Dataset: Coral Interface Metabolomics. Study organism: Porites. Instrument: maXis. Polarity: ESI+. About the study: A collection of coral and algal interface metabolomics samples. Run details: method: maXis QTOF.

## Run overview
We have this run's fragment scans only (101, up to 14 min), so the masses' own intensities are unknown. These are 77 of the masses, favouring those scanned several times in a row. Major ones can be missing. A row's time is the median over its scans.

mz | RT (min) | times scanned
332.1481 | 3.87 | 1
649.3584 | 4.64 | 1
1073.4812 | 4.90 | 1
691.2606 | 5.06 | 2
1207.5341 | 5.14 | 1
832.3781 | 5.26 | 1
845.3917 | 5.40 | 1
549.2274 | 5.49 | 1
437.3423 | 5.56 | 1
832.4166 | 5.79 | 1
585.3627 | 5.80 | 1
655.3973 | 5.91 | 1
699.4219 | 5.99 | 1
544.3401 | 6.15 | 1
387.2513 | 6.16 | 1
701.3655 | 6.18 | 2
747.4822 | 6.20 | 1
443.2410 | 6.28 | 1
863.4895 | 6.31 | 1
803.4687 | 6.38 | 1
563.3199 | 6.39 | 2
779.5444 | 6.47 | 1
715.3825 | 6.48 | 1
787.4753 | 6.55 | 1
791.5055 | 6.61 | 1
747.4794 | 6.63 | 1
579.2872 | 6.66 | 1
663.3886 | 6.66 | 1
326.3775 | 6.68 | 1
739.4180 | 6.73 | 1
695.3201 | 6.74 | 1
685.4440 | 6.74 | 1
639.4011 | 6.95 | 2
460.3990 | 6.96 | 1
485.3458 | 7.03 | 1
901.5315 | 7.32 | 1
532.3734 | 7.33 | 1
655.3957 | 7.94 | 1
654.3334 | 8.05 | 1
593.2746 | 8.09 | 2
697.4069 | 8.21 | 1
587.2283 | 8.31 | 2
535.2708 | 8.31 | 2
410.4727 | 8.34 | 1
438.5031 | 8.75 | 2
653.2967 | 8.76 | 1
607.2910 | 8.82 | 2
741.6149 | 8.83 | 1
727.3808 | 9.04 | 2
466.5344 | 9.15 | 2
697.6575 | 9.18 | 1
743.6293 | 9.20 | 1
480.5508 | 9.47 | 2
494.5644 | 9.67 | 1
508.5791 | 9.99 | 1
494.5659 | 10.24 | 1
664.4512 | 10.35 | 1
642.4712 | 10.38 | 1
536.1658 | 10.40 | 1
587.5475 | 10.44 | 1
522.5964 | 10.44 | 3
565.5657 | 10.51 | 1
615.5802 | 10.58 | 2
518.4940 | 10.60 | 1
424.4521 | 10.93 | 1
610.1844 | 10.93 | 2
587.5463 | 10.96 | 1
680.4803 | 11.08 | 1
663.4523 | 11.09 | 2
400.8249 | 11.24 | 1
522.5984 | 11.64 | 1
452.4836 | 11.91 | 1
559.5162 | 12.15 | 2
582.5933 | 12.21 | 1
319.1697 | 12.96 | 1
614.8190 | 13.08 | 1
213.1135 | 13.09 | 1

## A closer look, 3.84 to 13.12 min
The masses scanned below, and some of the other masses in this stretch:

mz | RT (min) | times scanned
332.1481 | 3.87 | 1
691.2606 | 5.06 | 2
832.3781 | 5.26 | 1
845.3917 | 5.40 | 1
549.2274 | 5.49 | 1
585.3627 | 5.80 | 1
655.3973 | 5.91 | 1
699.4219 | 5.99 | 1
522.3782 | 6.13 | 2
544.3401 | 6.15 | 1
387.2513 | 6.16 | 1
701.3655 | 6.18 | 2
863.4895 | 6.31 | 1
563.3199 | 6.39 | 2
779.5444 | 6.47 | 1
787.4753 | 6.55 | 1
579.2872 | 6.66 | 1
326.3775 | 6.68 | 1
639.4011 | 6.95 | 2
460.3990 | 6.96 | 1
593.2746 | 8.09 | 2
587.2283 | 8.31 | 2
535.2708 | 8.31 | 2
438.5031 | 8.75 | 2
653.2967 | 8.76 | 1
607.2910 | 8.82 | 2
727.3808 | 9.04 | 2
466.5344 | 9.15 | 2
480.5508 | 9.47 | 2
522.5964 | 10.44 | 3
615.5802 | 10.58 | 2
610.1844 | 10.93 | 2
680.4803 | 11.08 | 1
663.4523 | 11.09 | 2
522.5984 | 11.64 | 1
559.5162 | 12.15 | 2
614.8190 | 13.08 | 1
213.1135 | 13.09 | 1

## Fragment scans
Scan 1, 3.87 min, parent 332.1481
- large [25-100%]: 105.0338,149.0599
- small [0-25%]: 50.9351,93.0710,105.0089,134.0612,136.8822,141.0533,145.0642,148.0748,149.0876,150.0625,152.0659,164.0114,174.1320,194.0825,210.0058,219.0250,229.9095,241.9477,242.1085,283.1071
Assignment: Best ion formula, uncertain: C18H22NO5+.

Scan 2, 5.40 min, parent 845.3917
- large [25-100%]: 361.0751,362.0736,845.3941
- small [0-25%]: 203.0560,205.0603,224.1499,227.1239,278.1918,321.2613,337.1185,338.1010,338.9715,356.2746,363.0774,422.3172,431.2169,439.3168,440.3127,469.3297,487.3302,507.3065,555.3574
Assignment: Best ion formula, uncertain: C42H62NaO16+.
Peaks:
- m/z 203.0560 C8H11O6+
- m/z 338.1010 C16H18O8+•
- m/z 439.3168 C27H44NaO3+
- m/z 507.3065 C30H44NaO5+
- m/z 845.3941 precursor

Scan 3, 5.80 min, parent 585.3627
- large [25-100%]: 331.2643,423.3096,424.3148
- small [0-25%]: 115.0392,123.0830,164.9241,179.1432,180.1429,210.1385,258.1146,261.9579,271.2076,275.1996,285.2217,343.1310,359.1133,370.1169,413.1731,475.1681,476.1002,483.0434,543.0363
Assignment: Best ion formula, uncertain: C31H53O10+.

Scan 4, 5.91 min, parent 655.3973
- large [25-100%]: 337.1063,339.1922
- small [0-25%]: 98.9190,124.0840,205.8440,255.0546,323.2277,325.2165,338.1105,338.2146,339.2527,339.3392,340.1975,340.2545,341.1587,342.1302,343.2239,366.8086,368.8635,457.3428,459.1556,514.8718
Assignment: Best ion formula, uncertain: C40H56NaO6+.
Peaks:
- m/z 325.2165 C22H29O2+
- m/z 339.1922 C20H28NaO3+
- m/z 339.2527 C20H35O4+
- m/z 343.2239 C20H32NaO3+

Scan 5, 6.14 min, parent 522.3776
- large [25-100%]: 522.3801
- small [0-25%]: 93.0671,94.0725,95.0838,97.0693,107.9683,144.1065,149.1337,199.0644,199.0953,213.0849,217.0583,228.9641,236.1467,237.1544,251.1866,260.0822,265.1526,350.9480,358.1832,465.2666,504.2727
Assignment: Best ion formula, uncertain: C30H52NO6+.

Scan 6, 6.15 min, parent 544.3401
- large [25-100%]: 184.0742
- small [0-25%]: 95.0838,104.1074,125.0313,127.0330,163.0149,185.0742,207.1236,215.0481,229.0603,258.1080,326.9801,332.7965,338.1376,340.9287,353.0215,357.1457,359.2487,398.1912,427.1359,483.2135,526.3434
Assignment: Level 3: LPC 20:4 | C28H50NO7P | [M+H]+.
Peaks:
- m/z 104.1074 C5H14NO+
- m/z 163.0149 C5H8O4P+
- m/z 184.0742 C5H15NO4P+
- m/z 338.1376 C13H25NO7P+
- m/z 357.1457 C17H26O6P+

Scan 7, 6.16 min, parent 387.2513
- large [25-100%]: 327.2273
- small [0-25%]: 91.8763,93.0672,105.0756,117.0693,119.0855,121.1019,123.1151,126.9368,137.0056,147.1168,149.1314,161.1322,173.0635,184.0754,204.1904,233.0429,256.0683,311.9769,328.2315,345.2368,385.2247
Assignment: Fragments with one fitting formula: 161.1322 C12H17+, 147.1168 C11H15+, 121.1019 C9H13+, 119.0855 C9H11+, 117.0693 C9H9+.

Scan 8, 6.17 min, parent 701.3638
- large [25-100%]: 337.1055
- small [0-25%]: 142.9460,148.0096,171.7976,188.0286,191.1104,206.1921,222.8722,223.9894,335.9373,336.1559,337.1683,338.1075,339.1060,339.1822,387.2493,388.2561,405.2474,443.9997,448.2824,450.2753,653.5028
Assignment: Ranked ion formulas (unconfirmed): C41H48F3N4O3+ 0.45.

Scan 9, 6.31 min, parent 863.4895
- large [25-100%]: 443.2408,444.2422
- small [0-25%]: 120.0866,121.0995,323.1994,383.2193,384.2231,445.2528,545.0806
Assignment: Best ion formula, uncertain: C48H72NaO12+.
Peaks:
- m/z 383.2193 C22H32NaO4+
- m/z 445.2528 C33H33O+

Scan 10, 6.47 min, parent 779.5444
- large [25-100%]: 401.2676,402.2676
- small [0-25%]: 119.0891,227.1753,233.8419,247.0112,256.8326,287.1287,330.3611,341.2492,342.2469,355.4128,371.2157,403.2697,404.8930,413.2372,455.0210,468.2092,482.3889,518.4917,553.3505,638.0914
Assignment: Best ion formula, uncertain: C46H76NaO8+.
Peaks:
- m/z 287.1287 C17H19O4+
- m/z 341.2492 C23H33O2+

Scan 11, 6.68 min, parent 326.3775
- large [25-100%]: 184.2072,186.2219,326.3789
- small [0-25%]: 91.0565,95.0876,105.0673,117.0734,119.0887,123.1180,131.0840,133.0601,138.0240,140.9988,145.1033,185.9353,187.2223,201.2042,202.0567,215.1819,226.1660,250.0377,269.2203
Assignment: [M]+ of C22H48N; a weak lead is Didecyl-dimethylammonium, CCCCCCCCCC[N+](C)(C)CCCCCCCCCC or something close to it.

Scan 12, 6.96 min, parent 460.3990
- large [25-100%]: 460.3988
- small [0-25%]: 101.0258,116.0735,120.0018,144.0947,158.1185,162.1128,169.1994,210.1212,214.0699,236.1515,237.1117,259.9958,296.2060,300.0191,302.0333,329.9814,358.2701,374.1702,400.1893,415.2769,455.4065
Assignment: Best ion formula, uncertain: C26H54NO5+.

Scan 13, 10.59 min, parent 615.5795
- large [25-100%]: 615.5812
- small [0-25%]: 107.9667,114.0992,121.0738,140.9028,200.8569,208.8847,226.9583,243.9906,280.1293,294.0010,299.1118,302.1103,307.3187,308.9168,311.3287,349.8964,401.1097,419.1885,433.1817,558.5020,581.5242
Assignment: Best ion formula, uncertain: C38H76N2NaO2+. Another ion of the same compound would help confirm this.

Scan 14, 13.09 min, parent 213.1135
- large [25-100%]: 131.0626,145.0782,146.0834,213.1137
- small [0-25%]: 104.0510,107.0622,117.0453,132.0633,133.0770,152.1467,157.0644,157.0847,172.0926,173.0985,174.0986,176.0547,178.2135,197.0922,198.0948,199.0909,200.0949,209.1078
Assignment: Best ion formula, uncertain: C12H13N4+. A better scan would help confirm this. Much of the strong signal is not assigned to this ion.

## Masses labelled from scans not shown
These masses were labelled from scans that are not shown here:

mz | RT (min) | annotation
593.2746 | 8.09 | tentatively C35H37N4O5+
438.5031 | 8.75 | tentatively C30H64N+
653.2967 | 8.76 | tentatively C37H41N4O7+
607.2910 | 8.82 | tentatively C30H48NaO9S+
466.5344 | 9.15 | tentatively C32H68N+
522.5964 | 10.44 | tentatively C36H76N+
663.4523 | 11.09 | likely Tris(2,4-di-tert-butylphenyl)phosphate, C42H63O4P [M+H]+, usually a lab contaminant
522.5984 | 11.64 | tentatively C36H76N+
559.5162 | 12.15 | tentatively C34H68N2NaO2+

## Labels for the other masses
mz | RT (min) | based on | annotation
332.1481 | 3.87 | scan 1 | tentatively C18H22NO5+
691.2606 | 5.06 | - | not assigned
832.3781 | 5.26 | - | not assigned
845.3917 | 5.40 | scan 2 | tentatively C42H62NaO16+
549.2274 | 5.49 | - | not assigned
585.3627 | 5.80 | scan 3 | tentatively C31H53O10+
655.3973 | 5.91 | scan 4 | tentatively C40H56NaO6+
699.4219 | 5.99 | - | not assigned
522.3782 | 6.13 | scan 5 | tentatively C30H52NO6+
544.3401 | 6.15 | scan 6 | LPC 20:4, C28H50NO7P [M+H]+
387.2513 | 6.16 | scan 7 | not assigned
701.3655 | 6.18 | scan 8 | not assigned
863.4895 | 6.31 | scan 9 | tentatively C48H72NaO12+
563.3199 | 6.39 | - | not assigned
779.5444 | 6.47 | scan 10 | tentatively C46H76NaO8+
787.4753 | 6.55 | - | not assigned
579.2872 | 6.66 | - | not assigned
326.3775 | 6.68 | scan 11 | tentatively Didecyl-dimethylammonium or an isomer, C22H48N [M]+, usually a lab contaminant
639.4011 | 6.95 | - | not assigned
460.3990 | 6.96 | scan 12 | tentatively C26H54NO5+
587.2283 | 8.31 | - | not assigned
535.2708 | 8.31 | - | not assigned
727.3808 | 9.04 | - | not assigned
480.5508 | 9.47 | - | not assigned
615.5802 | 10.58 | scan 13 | tentatively C38H76N2NaO2+
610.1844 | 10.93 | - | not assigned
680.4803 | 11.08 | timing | probably [M+NH4]+ of the molecule that gives 663.4523 (likely Tris(2,4-di-tert-butylphenyl)phosphate), usually a lab contaminant
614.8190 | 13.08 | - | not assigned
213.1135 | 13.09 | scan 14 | tentatively C12H13N4+ (the spectrum may be mixed)

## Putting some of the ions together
- At 11.09 min, 2 masses probably come from one molecule, likely Tris(2,4-di-tert-butylphenyl)phosphate (C42H63O4P), usually a lab contaminant: 663.4523 [M+H]+ and 680.4803 [M+NH4]+.